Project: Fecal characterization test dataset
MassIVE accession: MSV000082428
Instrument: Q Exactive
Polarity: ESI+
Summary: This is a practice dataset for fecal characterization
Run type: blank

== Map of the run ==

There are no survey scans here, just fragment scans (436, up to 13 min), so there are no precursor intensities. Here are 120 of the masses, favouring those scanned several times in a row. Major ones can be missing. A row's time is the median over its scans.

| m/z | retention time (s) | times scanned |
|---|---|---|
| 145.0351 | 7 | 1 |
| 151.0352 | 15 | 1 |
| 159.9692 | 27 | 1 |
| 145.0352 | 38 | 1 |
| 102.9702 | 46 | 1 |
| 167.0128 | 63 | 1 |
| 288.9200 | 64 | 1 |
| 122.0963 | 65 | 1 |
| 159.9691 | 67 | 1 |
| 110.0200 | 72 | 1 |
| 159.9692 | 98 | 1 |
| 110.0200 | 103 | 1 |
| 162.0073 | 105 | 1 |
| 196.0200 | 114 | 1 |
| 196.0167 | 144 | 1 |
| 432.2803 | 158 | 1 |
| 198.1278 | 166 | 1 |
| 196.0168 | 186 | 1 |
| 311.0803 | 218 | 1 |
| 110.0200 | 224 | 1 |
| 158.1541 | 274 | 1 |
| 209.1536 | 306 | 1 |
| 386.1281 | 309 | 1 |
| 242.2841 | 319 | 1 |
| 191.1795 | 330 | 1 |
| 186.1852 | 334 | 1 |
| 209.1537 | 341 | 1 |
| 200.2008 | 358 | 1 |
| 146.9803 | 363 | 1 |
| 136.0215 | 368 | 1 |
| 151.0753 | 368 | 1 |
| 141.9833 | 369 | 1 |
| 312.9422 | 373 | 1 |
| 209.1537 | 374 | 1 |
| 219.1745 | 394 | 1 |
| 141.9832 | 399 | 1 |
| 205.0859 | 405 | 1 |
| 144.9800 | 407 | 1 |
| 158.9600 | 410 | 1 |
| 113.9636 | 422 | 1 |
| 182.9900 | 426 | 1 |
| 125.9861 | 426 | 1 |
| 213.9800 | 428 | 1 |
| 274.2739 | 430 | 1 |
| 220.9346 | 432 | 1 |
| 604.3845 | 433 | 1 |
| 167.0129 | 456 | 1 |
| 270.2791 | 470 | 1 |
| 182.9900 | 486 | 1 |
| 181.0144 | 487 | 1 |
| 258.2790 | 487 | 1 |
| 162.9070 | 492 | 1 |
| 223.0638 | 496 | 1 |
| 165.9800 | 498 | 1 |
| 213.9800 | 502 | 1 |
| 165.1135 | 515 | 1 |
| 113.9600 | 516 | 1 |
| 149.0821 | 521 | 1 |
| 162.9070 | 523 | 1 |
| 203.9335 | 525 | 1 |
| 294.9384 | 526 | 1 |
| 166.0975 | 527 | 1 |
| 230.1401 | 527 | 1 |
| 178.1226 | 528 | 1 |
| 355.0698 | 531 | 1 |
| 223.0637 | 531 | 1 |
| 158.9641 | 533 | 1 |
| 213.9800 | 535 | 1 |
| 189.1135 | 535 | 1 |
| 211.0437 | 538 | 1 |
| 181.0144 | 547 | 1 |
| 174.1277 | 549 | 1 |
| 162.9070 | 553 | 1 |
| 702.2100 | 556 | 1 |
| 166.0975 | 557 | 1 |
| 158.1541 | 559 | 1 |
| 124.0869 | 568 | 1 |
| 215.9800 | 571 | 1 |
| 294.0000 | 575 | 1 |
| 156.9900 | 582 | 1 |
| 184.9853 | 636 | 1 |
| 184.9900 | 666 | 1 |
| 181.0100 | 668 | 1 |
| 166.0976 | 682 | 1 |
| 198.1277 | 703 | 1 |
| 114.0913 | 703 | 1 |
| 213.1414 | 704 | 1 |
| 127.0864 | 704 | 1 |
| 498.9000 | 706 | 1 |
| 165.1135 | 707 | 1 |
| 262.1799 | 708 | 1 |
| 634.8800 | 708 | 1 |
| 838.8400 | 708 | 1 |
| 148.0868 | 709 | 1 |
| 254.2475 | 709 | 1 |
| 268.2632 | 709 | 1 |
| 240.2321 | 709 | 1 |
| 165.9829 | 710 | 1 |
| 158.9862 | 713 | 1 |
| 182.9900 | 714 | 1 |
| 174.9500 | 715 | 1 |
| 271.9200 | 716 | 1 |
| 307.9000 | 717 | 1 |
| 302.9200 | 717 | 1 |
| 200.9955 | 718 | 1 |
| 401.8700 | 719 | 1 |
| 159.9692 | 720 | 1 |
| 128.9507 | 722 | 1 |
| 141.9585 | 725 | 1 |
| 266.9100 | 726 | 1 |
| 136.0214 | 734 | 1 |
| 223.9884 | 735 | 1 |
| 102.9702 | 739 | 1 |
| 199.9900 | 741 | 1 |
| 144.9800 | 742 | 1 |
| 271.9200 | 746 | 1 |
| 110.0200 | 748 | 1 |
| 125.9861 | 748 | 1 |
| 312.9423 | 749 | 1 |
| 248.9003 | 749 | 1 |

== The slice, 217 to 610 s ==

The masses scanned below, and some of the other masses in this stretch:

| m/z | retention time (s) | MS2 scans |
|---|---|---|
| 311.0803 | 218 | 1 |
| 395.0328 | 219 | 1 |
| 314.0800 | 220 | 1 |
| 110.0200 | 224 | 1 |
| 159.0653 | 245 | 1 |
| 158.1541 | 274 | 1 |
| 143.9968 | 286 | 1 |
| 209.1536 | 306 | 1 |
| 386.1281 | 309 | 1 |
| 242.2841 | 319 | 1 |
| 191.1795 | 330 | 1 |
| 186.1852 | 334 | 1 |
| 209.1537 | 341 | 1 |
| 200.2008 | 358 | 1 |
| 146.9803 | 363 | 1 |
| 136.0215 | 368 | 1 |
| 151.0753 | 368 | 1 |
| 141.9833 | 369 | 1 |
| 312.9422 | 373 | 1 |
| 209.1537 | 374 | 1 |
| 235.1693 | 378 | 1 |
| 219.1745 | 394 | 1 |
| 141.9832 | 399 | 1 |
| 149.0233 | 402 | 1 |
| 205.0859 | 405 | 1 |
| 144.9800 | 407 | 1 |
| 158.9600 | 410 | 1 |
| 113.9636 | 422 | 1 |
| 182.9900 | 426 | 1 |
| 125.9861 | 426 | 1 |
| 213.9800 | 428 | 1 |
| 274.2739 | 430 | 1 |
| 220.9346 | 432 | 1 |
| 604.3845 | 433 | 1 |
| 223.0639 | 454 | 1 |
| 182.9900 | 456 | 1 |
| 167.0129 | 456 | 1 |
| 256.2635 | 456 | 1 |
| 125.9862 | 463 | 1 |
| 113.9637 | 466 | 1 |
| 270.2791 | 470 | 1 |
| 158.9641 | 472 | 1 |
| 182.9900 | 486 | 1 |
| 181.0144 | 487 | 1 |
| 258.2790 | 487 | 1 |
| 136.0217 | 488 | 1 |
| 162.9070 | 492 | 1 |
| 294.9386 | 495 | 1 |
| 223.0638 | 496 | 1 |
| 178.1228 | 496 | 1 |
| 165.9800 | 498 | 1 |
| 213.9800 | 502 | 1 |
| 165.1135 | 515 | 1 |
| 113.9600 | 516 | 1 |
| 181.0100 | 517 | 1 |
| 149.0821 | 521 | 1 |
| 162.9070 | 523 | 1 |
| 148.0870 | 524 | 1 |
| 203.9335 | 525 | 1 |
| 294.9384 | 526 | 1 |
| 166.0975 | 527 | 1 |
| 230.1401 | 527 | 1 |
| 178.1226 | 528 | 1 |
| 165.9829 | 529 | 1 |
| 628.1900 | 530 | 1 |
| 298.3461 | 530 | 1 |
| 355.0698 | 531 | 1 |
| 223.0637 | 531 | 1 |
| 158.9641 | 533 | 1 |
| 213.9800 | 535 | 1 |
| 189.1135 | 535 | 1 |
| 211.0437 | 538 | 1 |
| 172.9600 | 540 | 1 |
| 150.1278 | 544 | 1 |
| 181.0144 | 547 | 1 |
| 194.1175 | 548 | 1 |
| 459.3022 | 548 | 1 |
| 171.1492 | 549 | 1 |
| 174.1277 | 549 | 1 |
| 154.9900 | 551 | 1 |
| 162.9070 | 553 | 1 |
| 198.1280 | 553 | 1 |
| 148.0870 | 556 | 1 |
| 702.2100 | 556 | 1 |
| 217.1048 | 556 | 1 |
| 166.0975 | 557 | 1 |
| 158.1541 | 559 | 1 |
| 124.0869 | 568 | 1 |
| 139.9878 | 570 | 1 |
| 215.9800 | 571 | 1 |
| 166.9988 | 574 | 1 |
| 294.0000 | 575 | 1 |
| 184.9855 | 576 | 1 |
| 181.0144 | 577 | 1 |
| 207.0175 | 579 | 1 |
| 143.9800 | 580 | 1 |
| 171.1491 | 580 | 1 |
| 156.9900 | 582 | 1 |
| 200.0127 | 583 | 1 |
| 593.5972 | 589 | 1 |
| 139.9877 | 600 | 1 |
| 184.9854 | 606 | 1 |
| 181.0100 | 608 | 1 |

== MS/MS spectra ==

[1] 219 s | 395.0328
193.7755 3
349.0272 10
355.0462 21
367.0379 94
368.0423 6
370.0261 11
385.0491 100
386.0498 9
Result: Losses from the precursor: CO to 367.0379, CH2O2 to 349.0272.

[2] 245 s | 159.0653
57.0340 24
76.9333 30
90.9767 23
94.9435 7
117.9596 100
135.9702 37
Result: Likely inorganic or metal-containing ion. Confidence 0.80.

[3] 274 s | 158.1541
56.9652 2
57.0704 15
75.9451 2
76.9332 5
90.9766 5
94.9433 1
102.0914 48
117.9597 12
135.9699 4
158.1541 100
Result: Likely formula C9H19NO ([M+H]+, ion C9H20NO+). This scan alone may not settle the call. Confidence 0.87.
Peak formulas, by exact mass: 158.1541 = precursor | 102.0914 = C5H12NO+ loss of C4H8 | 57.0704 = C4H9+ loss of C5H11NO

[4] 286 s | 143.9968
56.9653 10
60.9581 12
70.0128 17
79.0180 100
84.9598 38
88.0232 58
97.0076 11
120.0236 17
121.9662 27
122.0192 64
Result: Unknown.

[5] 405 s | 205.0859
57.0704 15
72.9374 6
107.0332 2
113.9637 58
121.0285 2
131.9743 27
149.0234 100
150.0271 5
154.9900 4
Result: [M+H-H2O]+ of C12H14O4, probably Monobutyl phthalate, CCCCOC(=O)c1ccccc1C(=O)O. Confidence 0.74. Likely class: Benzene and substituted derivatives.
Structure candidates for C12H14O4 [M+H-H2O]+, most likely first: Monobutyl phthalate, CCCCOC(=O)c1ccccc1C(=O)O (0.74) | not listed (0.26)
Peak formulas, by exact mass: 149.0234 = C8H5O3+ (*C(=O)c1ccccc1C(=O)O) | 57.0704 = C4H9+ (*CCCC)

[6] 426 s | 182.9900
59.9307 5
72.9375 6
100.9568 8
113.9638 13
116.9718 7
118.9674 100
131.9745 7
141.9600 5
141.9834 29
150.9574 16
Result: Likely inorganic or metal-containing ion. Confidence 0.80.

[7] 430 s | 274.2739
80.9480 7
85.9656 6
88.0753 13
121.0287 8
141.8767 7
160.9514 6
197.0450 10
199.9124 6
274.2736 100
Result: The ion is C16H36NO2+.

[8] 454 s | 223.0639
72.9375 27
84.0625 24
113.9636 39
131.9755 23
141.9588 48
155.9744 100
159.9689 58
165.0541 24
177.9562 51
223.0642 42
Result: Likely inorganic or metal-containing ion. Confidence 0.80.

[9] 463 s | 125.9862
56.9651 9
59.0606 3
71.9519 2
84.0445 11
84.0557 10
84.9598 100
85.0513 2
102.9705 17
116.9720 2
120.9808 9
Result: Likely calcium adduct ion: CaC3H4NO2+. Confidence 0.65.

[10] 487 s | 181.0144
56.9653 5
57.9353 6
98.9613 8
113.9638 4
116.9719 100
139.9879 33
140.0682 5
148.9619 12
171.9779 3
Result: Likely inorganic or metal-containing ion. Confidence 0.80.

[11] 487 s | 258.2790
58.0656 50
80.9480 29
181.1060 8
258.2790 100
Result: Likely formula C16H35NO ([M+H]+, ion C16H36NO+). Confidence 0.72.
Peak formulas, by exact mass: 258.2790 = precursor | 58.0656 = C3H8N+

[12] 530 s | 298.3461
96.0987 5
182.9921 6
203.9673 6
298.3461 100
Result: Tentative composition C20H44N+.

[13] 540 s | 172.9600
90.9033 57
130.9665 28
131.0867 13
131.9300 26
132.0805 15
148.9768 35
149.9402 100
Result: Likely inorganic or metal-containing ion. Confidence 0.80.

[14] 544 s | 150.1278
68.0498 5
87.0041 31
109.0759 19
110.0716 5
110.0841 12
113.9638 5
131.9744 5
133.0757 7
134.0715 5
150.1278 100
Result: Tentative composition C10H16N+.

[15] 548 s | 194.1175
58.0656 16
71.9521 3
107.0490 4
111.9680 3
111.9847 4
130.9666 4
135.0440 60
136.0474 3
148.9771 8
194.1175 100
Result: Likely formula C11H15NO2 ([M+H]+, ion C11H16NO2+). This scan alone may not settle the call. Confidence 0.81.
Structure candidates for C11H15NO2 [M+H]+, most likely first: Butyl 4-aminobenzoate, CCCCOC(=O)c1ccc(N)cc1 (0.29) | pentyl pyridine-4-carboxylate, CCCCCOC(=O)c1ccncc1 (0.04) | not listed (0.67)
Peak formulas, by exact mass: 194.1175 = precursor | 135.0440 = C8H7O2+ loss of C3H9N | 107.0490 = C7H7O+ loss of C4H9NO | 58.0656 = C3H8N+ loss of C8H8O2

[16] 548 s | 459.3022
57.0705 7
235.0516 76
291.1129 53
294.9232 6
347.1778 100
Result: Likely formula C28H43O3P ([M+H]+, ion C28H44O3P+). Confidence 0.89. Likely class: Benzene and substituted derivatives.
Structure candidates for C28H43O3P [M+H]+, most likely first: bis(2,4-ditert-butylphenyl) hydrogen phosphite, CC(C)(C)c1ccc(OP(O)Oc2ccc(C(C)(C)C)cc2C(C)(C)C)c(C(C)(C)C)c1 (0.49) | bis(3,5-ditert-butylphenyl) hydrogen phosphite, CC(C)(C)c1cc(OP(O)Oc2cc(C(C)(C)C)cc(C(C)(C)C)c2)cc(C(C)(C)C)c1 (0.03) | bis(3,4-ditert-butylphenyl) hydrogen phosphite, CC(C)(C)c1ccc(OP(O)Oc2ccc(C(C)(C)C)c(C(C)(C)C)c2)cc1C(C)(C)C (0.03) | not listed (0.45)
Peak formulas, by exact mass: 347.1778 = C20H28O3P+ loss of C8H16 | 235.0516 = C12H12O3P+ | 57.0705 = C4H9+

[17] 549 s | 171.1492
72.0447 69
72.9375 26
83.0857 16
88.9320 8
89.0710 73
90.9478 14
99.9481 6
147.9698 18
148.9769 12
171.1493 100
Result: [M+H]+ of C9H18N2O; best candidate, uncertain: 3-Cyclohexyl-1,1-dimethylurea, CN(C)C(=O)NC1CCCCC1. Confidence 0.58.
Structure candidates for C9H18N2O [M+H]+, most likely first: 3-Cyclohexyl-1,1-dimethylurea, CN(C)C(=O)NC1CCCCC1 (0.58) | not listed (0.42)
Peak formulas, by exact mass: 171.1493 = precursor | 89.0710 = C3H9N2O+ loss of C6H10 | 83.0857 = C6H11+ loss of C3H8N2O | 72.0447 = C3H6NO+ loss of C6H13N

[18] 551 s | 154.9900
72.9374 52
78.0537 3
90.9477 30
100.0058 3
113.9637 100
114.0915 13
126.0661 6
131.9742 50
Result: Likely inorganic or metal-containing ion. Confidence 0.80.

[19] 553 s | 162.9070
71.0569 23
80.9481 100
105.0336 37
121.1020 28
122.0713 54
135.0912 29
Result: Likely inorganic or metal-containing ion. This scan alone may not settle the call. Confidence 0.68.

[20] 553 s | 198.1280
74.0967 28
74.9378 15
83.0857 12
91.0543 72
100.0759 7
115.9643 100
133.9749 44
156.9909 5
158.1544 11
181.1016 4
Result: The ion is C14H16N+. Much of the strong signal is not assigned to this ion.

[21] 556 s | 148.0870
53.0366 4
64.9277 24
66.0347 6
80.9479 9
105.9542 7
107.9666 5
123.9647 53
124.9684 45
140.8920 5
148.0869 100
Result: Tentative composition C8H10N3+. Much of the strong signal is not assigned to this ion.

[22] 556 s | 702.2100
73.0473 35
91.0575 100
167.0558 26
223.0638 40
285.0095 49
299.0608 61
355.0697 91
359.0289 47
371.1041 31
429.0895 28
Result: Likely siloxane background ion. Confidence 0.95.

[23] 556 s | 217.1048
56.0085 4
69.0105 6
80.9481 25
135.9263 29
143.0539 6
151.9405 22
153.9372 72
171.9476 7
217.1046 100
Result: Likely inorganic or metal-containing ion. Confidence 0.80.

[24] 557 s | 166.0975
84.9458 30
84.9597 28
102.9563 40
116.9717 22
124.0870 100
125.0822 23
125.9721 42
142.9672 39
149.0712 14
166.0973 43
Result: Likely formula C8H11N3O ([M+H]+, ion C8H12N3O+).

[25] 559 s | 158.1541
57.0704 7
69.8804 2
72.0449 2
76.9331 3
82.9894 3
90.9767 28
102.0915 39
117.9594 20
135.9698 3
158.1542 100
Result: Likely formula C9H19NO ([M+H]+, ion C9H20NO+).

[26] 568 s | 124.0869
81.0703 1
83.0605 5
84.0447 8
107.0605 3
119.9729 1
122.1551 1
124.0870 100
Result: The ion is C6H10N3+. Confidence 1.00. Likely class: Diazines.
Peak formulas, by exact mass: 124.0870 = precursor | 107.0605 = C6H7N2+ loss of NH3 | 83.0605 = C4H7N2+ loss of C2H3N

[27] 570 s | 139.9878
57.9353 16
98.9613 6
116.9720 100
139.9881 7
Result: Likely inorganic or metal-containing ion. Confidence 0.80.

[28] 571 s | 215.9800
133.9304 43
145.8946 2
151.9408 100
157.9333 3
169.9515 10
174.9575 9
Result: Likely inorganic or metal-containing ion. Confidence 0.80.

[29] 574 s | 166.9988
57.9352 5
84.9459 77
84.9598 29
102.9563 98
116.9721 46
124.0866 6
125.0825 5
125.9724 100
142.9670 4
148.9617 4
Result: Likely inorganic or metal-containing ion. Confidence 0.80.

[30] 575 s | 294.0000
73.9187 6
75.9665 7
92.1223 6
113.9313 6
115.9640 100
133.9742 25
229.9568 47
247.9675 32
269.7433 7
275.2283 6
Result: Likely inorganic or metal-containing ion. Confidence 0.80.

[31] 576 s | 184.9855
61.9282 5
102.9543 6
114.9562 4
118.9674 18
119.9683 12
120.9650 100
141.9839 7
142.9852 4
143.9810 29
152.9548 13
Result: Likely inorganic or metal-containing ion. Confidence 0.80.

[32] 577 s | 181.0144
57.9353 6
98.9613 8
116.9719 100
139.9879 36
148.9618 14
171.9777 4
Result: Likely inorganic or metal-containing ion. Confidence 0.80.

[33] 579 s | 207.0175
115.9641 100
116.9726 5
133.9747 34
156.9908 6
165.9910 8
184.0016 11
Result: Likely inorganic or metal-containing ion. Confidence 0.80.

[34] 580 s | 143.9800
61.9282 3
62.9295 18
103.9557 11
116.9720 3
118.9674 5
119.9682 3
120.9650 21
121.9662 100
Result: Likely inorganic or metal-containing ion. Confidence 0.80.

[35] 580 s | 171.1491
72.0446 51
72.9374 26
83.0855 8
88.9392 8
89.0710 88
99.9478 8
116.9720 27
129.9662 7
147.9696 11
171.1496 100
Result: [M+H]+ of C9H18N2O; best candidate, uncertain: 3-Cyclohexyl-1,1-dimethylurea, CN(C)C(=O)NC1CCCCC1. This scan alone may not settle the call. Confidence 0.50.
Structure candidates for C9H18N2O [M+H]+, most likely first: 3-Cyclohexyl-1,1-dimethylurea, CN(C)C(=O)NC1CCCCC1 (0.50) | not listed (0.50)
Peak formulas, by exact mass: 171.1496 = precursor | 89.0710 = C3H9N2O+ loss of C6H10 | 83.0855 = C6H11+ loss of C3H8N2O | 72.0446 = C3H6NO+ loss of C6H13N

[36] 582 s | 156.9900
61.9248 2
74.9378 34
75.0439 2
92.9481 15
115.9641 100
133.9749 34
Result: Likely inorganic or metal-containing ion. Confidence 0.80.

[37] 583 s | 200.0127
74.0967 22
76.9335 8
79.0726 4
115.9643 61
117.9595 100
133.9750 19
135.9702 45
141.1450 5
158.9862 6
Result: Likely inorganic or metal-containing ion. Confidence 0.80.

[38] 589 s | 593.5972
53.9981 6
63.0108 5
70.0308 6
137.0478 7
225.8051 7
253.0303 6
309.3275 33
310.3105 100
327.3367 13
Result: [M+H]+ of C38H76N2O2; probably CCCCCCCCCCCCCCCCCC(=O)NCCNC(=O)CCCCCCCCCCCCCCCCC or a near isomer. Confidence 0.73. Likely class: Fatty Acyls.
Peak formulas, by exact mass: 327.3367 = C20H43N2O+ | 310.3105 = C20H40NO+ | 309.3275 = C20H41N2+ | 53.9981 = C2NO+

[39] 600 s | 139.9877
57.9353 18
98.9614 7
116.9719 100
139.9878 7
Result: Likely inorganic or metal-containing ion. Confidence 0.80.

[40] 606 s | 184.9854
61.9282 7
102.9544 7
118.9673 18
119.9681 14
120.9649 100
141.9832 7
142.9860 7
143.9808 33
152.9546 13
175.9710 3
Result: Likely inorganic or metal-containing ion. Confidence 0.80.

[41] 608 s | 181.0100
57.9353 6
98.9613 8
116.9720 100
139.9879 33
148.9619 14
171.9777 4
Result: Likely inorganic or metal-containing ion. Confidence 0.80.

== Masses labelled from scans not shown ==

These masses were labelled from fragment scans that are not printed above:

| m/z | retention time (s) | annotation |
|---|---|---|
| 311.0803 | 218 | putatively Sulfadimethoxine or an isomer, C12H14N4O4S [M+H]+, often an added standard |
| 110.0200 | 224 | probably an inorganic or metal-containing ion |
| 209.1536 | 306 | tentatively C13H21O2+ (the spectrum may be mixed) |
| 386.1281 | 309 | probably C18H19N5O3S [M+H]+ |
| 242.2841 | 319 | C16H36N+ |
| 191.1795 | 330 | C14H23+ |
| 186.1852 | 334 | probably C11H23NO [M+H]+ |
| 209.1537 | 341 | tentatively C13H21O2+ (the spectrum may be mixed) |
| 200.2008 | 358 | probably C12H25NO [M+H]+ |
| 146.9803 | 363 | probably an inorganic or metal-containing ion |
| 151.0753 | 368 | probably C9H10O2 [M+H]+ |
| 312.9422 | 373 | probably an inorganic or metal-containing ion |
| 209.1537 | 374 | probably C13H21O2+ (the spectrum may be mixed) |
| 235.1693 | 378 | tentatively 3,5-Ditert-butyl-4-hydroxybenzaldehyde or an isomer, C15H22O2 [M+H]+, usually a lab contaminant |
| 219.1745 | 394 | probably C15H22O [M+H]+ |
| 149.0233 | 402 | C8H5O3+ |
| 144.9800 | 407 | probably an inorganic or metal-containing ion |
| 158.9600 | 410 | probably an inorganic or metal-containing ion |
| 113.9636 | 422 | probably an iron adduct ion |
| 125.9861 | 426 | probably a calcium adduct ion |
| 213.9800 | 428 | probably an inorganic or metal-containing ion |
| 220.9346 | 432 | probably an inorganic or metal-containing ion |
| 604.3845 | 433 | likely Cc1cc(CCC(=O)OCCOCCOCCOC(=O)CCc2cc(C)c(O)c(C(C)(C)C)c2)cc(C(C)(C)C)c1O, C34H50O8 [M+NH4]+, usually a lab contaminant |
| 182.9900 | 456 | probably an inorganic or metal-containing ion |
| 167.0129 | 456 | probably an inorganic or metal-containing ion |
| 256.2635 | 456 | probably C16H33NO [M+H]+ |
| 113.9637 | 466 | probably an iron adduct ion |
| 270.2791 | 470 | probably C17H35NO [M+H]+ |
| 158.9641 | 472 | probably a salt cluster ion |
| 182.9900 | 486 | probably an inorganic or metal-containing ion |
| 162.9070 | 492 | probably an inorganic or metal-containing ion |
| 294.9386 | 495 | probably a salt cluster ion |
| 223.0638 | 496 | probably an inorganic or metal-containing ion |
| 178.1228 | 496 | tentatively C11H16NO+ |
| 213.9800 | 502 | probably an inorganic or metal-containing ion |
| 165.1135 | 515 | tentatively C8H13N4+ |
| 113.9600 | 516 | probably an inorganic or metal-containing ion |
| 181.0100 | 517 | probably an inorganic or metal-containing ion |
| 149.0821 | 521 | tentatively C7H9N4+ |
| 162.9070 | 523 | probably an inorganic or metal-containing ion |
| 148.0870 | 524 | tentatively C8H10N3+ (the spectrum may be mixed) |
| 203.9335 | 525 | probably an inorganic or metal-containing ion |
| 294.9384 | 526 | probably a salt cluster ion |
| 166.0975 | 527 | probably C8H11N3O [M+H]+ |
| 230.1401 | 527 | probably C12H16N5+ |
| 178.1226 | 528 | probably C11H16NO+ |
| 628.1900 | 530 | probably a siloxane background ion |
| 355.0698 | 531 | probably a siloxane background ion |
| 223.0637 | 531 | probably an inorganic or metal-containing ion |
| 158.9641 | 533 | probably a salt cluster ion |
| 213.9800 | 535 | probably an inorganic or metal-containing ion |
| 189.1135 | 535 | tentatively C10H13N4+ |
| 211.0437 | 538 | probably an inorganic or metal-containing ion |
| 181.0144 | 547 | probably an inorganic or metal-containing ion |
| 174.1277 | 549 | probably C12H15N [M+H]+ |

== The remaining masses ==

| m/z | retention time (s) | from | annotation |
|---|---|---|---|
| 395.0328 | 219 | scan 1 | unknown |
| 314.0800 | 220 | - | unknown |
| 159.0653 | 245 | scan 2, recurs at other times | probably an inorganic or metal-containing ion (perhaps background, or a peak's tail) |
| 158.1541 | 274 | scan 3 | probably C9H19NO [M+H]+ |
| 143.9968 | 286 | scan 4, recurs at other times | unknown (perhaps background, or a peak's tail) |
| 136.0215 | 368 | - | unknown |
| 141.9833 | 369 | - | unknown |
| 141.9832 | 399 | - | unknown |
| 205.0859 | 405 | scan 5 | likely Monobutyl phthalate, C12H14O4 [M+H-H2O]+, usually a lab contaminant |
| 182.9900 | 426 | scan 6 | probably an inorganic or metal-containing ion |
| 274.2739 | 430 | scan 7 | probably C16H36NO2+ |
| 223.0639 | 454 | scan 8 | probably an inorganic or metal-containing ion |
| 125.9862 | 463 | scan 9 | probably a calcium adduct ion |
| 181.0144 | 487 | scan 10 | probably an inorganic or metal-containing ion |
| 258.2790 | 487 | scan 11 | probably C16H35NO [M+H]+ |
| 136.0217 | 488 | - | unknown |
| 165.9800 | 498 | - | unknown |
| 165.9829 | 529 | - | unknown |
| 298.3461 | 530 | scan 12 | tentatively C20H44N+ |
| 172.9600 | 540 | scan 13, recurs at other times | probably an inorganic or metal-containing ion (perhaps background, or a peak's tail) |
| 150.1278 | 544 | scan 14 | tentatively C10H16N+ |
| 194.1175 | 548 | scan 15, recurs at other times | probably C11H15NO2 [M+H]+ (perhaps background, or a peak's tail) |
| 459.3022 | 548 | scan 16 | probably C28H43O3P [M+H]+ |
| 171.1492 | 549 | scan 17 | tentatively 3-Cyclohexyl-1,1-dimethylurea, C9H18N2O [M+H]+ |
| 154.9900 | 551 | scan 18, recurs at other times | probably an inorganic or metal-containing ion (perhaps background, or a peak's tail) |
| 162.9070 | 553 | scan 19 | probably an inorganic or metal-containing ion |
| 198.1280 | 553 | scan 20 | probably C14H16N+ (the spectrum may be mixed) |
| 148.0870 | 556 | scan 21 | tentatively C8H10N3+ (the spectrum may be mixed) |
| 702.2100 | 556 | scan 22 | probably a siloxane background ion |
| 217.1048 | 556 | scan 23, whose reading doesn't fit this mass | unknown |
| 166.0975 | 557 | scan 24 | probably C8H11N3O [M+H]+ |
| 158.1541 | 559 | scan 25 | probably C9H19NO [M+H]+ |
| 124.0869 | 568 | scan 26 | C6H10N3+ |
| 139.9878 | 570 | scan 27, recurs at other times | probably an inorganic or metal-containing ion (perhaps background, or a peak's tail) |
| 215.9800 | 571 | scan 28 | probably an inorganic or metal-containing ion |
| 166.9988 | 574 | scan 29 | probably an inorganic or metal-containing ion |
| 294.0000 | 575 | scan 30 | probably an inorganic or metal-containing ion |
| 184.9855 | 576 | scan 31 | probably an inorganic or metal-containing ion |
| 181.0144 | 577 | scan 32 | probably an inorganic or metal-containing ion |
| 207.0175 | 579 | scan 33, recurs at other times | probably an inorganic or metal-containing ion (perhaps background, or a peak's tail) |
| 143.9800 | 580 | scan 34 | probably an inorganic or metal-containing ion |
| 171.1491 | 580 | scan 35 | tentatively 3-Cyclohexyl-1,1-dimethylurea, C9H18N2O [M+H]+ |
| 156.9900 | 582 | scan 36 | probably an inorganic or metal-containing ion |
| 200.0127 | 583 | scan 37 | probably an inorganic or metal-containing ion |
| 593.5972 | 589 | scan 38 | likely CCCCCCCCCCCCCCCCCC(=O)NCCNC(=O)CCCCCCCCCCCCCCCCC or an isomer, C38H76N2O2 [M+H]+, usually a lab contaminant |
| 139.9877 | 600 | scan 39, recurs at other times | probably an inorganic or metal-containing ion (perhaps background, or a peak's tail) |
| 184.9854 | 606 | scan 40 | probably an inorganic or metal-containing ion |
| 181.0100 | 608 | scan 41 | probably an inorganic or metal-containing ion |